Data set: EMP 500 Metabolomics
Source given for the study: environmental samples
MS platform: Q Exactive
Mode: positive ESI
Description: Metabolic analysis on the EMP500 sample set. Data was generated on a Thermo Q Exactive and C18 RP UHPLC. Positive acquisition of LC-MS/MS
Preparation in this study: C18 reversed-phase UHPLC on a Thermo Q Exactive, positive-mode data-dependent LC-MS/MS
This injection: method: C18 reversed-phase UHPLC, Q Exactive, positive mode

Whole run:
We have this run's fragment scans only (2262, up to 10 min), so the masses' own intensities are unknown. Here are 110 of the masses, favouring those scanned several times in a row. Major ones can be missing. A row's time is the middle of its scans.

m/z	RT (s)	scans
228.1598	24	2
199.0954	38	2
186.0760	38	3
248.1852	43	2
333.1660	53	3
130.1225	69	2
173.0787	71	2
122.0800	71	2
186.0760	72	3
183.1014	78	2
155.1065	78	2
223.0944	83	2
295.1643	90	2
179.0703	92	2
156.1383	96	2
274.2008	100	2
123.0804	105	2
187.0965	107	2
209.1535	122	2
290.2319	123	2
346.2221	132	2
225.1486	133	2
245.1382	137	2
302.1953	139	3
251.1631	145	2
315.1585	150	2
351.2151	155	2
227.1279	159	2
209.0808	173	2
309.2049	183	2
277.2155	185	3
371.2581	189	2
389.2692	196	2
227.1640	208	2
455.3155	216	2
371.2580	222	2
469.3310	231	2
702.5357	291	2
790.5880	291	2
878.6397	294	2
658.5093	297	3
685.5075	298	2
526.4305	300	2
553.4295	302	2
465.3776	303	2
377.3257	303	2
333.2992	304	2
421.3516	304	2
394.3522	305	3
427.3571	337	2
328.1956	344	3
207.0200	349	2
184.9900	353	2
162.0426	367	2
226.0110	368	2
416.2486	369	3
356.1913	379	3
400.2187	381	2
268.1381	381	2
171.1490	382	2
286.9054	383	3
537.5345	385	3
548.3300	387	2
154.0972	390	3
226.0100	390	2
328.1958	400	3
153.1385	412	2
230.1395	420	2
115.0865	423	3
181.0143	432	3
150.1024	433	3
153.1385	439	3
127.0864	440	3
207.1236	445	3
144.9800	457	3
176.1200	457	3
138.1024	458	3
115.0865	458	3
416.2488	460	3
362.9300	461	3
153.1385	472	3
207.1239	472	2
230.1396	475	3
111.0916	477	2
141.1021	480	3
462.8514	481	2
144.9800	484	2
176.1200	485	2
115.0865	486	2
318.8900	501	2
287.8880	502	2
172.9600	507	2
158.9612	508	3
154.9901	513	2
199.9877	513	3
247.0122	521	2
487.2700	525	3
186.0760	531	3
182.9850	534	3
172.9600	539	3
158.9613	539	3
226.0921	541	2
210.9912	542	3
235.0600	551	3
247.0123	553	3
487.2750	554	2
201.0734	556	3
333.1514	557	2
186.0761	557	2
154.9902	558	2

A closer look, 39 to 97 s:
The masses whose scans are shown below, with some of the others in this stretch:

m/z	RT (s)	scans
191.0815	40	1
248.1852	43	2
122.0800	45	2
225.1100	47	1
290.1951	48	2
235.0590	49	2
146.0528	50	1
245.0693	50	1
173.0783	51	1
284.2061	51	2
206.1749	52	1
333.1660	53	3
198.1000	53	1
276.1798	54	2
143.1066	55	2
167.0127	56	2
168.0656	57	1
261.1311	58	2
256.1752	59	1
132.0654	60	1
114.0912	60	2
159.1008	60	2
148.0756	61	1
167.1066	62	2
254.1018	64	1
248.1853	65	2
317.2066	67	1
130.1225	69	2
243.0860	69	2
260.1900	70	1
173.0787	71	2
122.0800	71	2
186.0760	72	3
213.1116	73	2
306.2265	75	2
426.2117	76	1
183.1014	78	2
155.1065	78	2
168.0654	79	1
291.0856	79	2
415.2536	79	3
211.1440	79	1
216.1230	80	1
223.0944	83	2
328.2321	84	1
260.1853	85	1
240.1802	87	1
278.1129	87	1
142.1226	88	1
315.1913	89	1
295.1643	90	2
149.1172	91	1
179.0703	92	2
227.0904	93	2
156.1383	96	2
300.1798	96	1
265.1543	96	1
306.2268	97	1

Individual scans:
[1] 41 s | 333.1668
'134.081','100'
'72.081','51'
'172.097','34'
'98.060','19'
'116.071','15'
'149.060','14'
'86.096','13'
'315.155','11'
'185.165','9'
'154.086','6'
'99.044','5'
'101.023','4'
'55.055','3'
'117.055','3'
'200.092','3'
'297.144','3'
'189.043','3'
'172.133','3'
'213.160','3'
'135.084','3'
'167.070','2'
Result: C14H25N2O7+; most likely C14H24N2O7 as [M+H]+. No structure assigned.
Assigned peaks:
  315.155 C14H23N2O6+ (loss of H2O)
  185.165 C10H21N2O+
  172.097 C8H14NO3+
  154.086 C8H12NO2+
  149.060 C9H9O2+
  134.081 C5H12NO3+
  116.071 C5H10NO2+
  99.044 C5H7O2+
  98.060 C5H8NO+
  86.096 C5H12N+
  72.081 C4H10N+

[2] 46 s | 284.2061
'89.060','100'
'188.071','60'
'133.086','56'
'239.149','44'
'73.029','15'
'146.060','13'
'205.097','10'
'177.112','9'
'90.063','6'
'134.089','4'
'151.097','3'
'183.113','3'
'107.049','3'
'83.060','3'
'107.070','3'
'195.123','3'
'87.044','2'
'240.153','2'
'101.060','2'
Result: C12H30NO6+; most likely C12H26O6 as [M+NH4]+. No structure assigned. Likely class: Organooxygen compounds.
Assigned peaks:
  239.149 C10H23O6+ (loss of C2H7N)
  133.086 C6H13O3+
  89.060 C4H9O2+
  73.029 C3H5O2+
Possible structures for C12H26O6 [M+NH4]+ (probability):
  3,6,9,12,15-Pentaoxaheptadecan-1-ol, CCOCCOCCOCCOCCOCCO: 0.53
  none of these: 0.47

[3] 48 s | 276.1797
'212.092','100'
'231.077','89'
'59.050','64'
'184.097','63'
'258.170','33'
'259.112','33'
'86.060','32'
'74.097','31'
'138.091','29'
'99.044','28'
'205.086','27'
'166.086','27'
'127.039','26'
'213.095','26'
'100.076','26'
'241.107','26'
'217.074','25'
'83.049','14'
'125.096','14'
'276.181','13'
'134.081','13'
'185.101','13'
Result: Ion formula probably C13H26NO5+. A better scan would help confirm this. Much of the strong signal is not assigned to this ion.

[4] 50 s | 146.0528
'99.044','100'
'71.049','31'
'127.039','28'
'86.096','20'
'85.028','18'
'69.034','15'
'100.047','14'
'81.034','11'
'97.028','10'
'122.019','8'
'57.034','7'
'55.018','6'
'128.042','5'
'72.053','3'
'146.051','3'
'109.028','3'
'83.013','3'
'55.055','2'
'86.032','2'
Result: Low-mass fragments fit 71.049 C4H7O+, 69.034 C4H5O+.

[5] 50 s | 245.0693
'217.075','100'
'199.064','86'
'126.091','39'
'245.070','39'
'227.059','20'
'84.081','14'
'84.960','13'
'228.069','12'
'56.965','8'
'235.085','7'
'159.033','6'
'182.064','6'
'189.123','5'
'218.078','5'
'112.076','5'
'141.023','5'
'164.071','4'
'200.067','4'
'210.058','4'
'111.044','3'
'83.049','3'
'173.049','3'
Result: Likely metal adduct ion.

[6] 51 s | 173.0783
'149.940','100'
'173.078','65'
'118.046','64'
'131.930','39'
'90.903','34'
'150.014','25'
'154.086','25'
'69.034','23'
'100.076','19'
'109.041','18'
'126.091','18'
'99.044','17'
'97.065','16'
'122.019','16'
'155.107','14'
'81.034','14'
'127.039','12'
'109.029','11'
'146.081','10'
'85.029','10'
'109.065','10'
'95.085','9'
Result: Ion formula probably C6H14NaO4+. A better scan would help confirm this. Much of the strong signal is not assigned to this ion.

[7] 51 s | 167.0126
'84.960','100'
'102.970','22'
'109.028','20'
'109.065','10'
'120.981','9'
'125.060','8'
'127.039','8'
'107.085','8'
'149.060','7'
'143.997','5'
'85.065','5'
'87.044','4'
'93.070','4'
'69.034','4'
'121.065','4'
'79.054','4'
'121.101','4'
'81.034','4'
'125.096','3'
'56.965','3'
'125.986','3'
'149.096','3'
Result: Probably not a sample metabolite as such: calcium adduct ion, CaC5H7N2O2+.

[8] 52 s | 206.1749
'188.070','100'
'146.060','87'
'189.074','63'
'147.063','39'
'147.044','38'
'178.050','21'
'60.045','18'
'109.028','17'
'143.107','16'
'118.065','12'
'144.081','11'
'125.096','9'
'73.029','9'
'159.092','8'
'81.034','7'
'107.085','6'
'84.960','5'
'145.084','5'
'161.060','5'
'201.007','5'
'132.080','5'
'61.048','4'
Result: Ion formula probably C10H24NO3+. A better scan would help confirm this. Much of the strong signal is not assigned to this ion.

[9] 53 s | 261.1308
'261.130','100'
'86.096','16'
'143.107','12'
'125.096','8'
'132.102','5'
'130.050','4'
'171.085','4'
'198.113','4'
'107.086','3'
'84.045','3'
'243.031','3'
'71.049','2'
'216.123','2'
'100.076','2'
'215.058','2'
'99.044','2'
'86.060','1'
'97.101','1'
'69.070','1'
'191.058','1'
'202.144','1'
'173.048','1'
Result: Low-mass fragments fit 132.102 C6H14NO2+, 125.096 C8H13O+, 107.086 C8H11+, 100.076 C5H10NO+, 97.101 C7H13+, 86.096 C5H12N+, 86.060 C4H8NO+, 84.045 C4H6NO+, 71.049 C4H7O+, 69.070 C5H9+. Possible markers: 86.096 (leucine or isoleucine immonium), 84.045 (glutamate or glutamine fragment).

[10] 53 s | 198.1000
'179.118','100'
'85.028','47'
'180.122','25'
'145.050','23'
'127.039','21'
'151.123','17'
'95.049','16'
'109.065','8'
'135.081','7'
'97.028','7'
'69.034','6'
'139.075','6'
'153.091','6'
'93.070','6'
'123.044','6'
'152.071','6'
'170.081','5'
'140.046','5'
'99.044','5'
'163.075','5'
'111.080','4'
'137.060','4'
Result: Low-mass fragments fit 152.071 C8H10NO2+, 135.081 C9H11O+, 127.039 C6H7O3+, 93.070 C7H9+.

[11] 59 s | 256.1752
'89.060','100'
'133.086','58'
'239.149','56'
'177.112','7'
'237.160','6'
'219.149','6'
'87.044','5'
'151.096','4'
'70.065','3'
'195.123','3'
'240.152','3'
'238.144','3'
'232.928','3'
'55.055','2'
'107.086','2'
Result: pentaethylene glycol, OCCOCCOCCOCCOCCO; C10H22O6, [M+NH4]+. No standard was run. Likely class: Organooxygen compounds.
Assigned peaks:
  239.149 C10H23O6+ (loss of NH3)
  177.112 C8H17O4+ (*CCOCCOCCOCCO)
  151.096 C6H15O4+ (*OCCOCCOCCO)
  133.086 C6H13O3+ (*CCOCCOCCO)
  89.060 C4H9O2+ (*CCOCCO)
  87.044 C4H7O2+
Possible structures for C10H22O6 [M+NH4]+ (probability):
  pentaethylene glycol, OCCOCCOCCOCCOCCO: 0.90
  none of these: 0.10

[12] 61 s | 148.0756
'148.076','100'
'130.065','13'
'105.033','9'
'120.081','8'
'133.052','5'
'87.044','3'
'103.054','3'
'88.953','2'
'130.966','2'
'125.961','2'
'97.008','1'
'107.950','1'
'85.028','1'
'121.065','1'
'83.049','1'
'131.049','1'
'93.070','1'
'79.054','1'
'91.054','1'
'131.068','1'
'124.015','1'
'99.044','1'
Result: The ion is C9H10NO+. Likely class: Indoles and derivatives.
Assigned peaks:
  148.076 precursor
  133.052 C8H7NO+•
  131.049 C9H7O+ (loss of NH3)
  130.065 C9H8N+ (loss of H2O)
  121.065 C8H9O+ (loss of HCN)
  120.081 C8H10N+ (loss of CO)
  105.033 C7H5O+ (loss of C2H5N)
  103.054 C8H7+ (loss of CH3NO)
  93.070 C7H9+ (loss of C2HNO)
  91.054 C7H7+ (loss of C2H3NO)
  83.049 C5H7O+ (loss of C4H3N)
  79.054 C6H7+ (loss of C3H3NO)

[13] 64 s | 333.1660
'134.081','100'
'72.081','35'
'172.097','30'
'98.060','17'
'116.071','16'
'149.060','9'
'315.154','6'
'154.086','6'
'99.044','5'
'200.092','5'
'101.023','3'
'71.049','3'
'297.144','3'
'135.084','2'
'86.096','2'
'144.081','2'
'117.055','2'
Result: C14H25N2O7+; most likely C14H24N2O7 as [M+H]+. No structure assigned.
Assigned peaks:
  315.154 C14H23N2O6+ (loss of H2O)
  200.092 C9H14NO4+
  172.097 C8H14NO3+
  154.086 C8H12NO2+
  149.060 C9H9O2+
  134.081 C5H12NO3+
  116.071 C5H10NO2+
  99.044 C5H7O2+
  98.060 C5H8NO+
  72.081 C4H10N+

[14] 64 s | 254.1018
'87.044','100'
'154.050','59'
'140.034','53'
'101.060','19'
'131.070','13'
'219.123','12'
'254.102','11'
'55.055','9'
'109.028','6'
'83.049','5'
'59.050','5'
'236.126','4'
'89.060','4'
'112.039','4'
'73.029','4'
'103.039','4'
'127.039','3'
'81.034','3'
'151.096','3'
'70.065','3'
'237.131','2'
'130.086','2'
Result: The ion is C12H16NO5+.
Assigned peaks:
  254.102 precursor
  154.050 C7H8NO3+
  140.034 C6H6NO3+
  131.070 C6H11O3+
  112.039 C5H6NO2+
  109.028 C6H5O2+
  101.060 C5H9O2+
  89.060 C4H9O2+
  87.044 C4H7O2+
  83.049 C5H7O+
  59.050 C3H7O+
  55.055 C4H7+

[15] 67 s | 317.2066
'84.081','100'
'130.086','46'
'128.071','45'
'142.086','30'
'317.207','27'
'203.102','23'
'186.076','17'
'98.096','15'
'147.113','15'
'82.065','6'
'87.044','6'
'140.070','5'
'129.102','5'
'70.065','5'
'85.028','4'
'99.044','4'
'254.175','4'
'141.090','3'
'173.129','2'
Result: C15H29N2O5+; most likely C15H28N2O5 as [M+H]+. No structure assigned. Likely class: Carboxylic acids and derivatives.
Assigned peaks:
  317.207 precursor
  203.102 C8H15N2O4+
  186.076 C8H12NO4+
  147.113 C6H15N2O2+
  142.086 C7H12NO2+
  140.070 C7H10NO2+
  130.086 C6H12NO2+
  129.102 C6H13N2O+
  128.071 C6H10NO2+
  98.096 C6H12N+
  87.044 C4H7O2+
  84.081 C5H10N+
  82.065 C5H8N+
  70.065 C4H8N+

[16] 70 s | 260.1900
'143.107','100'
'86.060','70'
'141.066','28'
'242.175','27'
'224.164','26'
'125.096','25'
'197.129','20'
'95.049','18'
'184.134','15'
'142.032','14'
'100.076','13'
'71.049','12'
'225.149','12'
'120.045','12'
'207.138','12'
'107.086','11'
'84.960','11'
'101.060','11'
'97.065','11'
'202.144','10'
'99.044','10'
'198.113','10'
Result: No annotation.

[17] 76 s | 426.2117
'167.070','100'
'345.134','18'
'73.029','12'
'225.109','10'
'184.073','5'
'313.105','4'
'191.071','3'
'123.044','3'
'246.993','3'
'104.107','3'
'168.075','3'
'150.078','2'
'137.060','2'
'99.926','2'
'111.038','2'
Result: C21H32NO8+; most likely C21H28O8 as [M+NH4]+. No structure assigned.
Assigned peaks:
  345.134 C19H21O6+
  167.070 C9H11O3+
  73.029 C3H5O2+

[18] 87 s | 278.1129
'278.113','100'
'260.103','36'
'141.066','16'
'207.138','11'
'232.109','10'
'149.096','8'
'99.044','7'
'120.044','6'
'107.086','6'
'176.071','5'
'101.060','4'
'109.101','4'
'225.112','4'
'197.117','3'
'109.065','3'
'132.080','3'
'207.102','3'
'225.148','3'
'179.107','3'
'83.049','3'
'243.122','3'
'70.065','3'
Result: The ion is best explained as C13H16N3O4+.
Assigned peaks:
  278.113 precursor
  260.103 C13H14N3O3+ (loss of H2O)
  232.109 C12H14N3O2+ (loss of CH2O2)
  207.102 C12H15O3+ (loss of CHN3O)
  179.107 C11H15O2+ (loss of C2HN3O2)
  176.071 C10H10NO2+
  149.096 C10H13O+
  141.066 C6H9N2O2+
  132.080 C9H10N+
  120.044 C7H6NO+
  109.101 C8H13+
  109.065 C7H9O+
  107.086 C8H11+
  101.060 C5H9O2+
  99.044 C5H7O2+
  83.049 C5H7O+
  70.065 C4H8N+

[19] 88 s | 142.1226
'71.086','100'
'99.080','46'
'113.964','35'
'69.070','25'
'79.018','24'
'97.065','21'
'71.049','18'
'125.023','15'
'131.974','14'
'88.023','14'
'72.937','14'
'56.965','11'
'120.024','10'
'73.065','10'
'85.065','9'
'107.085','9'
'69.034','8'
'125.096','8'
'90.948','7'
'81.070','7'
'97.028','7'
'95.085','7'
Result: The ion is C8H16NO+. Possibly formed in the source.
Assigned peaks:
  125.096 C8H13O+ (loss of NH3)
  107.085 C8H11+ (loss of H2O + NH3)
  99.080 C6H11O+ (loss of C2H5N)
  97.065 C6H9O+ (loss of C2H7N)
  95.085 C7H11+ (loss of CH5NO)
  85.065 C5H9O+ (loss of C3H7N)
  81.070 C6H9+ (loss of C2H7NO)
  73.065 C4H9O+ (loss of C4H7N)
  71.086 C5H11+ (loss of C3H5NO)
  71.049 C4H7O+ (loss of C4H9N)
  69.070 C5H9+ (loss of C3H7NO)
  69.034 C4H5O+ (loss of C4H11N)

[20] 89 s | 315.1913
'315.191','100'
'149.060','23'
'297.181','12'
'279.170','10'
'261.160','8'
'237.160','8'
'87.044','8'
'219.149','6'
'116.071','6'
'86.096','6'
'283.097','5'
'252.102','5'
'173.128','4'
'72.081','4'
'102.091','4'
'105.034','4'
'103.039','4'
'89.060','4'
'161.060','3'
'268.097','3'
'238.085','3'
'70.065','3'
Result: The ion is C15H27N2O5+.
Assigned peaks:
  315.191 precursor
  297.181 C15H25N2O4+ (loss of H2O)
  279.170 C15H23N2O3+ (loss of 2 H2O)
  261.160 C15H21N2O2+ (loss of 3 H2O)
  237.160 C13H21N2O2+ (loss of C2H6O3)
  219.149 C13H19N2O+
  173.128 C8H17N2O2+
  161.060 C10H9O2+
  149.060 C9H9O2+
  116.071 C5H10NO2+
  105.034 C7H5O+
  103.039 C4H7O3+
  102.091 C5H12NO+
  89.060 C4H9O2+
  87.044 C4H7O2+
  86.096 C5H12N+
  72.081 C4H10N+
  70.065 C4H8N+

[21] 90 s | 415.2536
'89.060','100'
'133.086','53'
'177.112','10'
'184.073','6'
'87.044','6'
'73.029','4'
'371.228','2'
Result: Level 3: C18H38O10 | [M+H]+ | Nonaethylene glycol or isomer | OCCOCCOCCOCCOCCOCCOCCOCCOCCO. Belongs to Organooxygen compounds.
Assigned peaks:
  371.228 C16H35O9+ (loss of C2H4O)
  177.112 C8H17O4+
  133.086 C6H13O3+
  89.060 C4H9O2+
  87.044 C4H7O2+

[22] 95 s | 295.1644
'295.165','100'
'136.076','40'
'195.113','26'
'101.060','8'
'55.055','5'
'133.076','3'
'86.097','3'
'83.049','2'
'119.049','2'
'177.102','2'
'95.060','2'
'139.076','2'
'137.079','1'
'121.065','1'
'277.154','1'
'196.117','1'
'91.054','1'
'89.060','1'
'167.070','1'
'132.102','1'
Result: The ion is C15H23N2O4+.
Assigned peaks:
  295.165 precursor
  195.113 C10H15N2O2+
  177.102 C10H13N2O+
  139.076 C8H11O2+
  136.076 C8H10NO+
  133.076 C8H9N2+
  119.049 C8H7O+
  101.060 C5H9O2+
  95.060 C5H7N2+
  86.097 C5H12N+
  83.049 C5H7O+
  55.055 C4H7+

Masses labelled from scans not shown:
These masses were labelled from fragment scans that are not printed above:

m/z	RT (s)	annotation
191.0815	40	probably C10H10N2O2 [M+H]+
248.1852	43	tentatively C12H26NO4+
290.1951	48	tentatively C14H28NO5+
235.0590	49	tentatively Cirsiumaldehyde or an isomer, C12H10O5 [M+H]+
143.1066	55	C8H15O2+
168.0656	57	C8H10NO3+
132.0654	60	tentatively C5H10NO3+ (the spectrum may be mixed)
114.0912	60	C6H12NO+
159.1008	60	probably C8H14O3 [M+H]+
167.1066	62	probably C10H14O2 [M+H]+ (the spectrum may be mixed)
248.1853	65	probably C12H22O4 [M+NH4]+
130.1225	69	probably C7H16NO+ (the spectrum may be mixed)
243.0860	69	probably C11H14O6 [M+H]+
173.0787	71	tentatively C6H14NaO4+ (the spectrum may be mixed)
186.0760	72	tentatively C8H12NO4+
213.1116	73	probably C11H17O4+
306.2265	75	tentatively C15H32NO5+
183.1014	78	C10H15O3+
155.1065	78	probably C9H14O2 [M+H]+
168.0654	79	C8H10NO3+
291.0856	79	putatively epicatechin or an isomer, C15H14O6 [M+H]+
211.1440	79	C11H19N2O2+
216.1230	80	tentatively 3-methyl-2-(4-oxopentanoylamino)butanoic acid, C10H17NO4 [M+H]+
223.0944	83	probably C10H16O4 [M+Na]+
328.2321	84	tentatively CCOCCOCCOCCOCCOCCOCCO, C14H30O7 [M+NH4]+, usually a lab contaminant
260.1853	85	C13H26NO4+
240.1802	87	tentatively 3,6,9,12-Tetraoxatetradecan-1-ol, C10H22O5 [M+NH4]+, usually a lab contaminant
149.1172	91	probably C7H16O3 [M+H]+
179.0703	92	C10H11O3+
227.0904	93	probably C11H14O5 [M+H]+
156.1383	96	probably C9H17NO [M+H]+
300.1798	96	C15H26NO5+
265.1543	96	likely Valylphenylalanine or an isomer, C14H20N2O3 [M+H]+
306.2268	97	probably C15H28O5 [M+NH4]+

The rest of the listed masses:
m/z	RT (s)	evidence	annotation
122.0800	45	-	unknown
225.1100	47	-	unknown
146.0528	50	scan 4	unknown
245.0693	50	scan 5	probably a metal adduct ion
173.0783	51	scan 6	tentatively C6H14NaO4+ (the spectrum may be mixed)
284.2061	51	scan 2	probably C12H26O6 [M+NH4]+
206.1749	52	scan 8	tentatively C10H24NO3+ (the spectrum may be mixed)
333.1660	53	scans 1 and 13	probably C14H24N2O7 [M+H]+
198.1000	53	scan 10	unknown
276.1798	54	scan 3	tentatively C13H26NO5+ (the spectrum may be mixed)
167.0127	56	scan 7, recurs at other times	probably a calcium adduct ion (perhaps background, or a peak's tail)
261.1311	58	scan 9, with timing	probably [M+Na]+ of the molecule that gives 256.1752 (pentaethylene glycol), usually a lab contaminant
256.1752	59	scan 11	pentaethylene glycol, C10H22O6 [M+NH4]+, usually a lab contaminant
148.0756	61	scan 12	C9H10NO+
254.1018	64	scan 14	C12H16NO5+
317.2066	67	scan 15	probably C15H28N2O5 [M+H]+
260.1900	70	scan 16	unknown
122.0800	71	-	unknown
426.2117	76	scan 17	probably C21H28O8 [M+NH4]+
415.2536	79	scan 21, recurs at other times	tentatively Nonaethylene glycol or an isomer, C18H38O10 [M+H]+, usually a lab contaminant (perhaps background, or a peak's tail)
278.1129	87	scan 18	C13H16N3O4+
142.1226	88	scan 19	C8H16NO+
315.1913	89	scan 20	C15H27N2O5+
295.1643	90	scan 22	C15H23N2O4+

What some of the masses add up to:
- At 59 s, 2 masses probably come from one molecule, pentaethylene glycol (C10H22O6), usually a lab contaminant: 256.1752 [M+NH4]+ and 261.1311 [M+Na]+.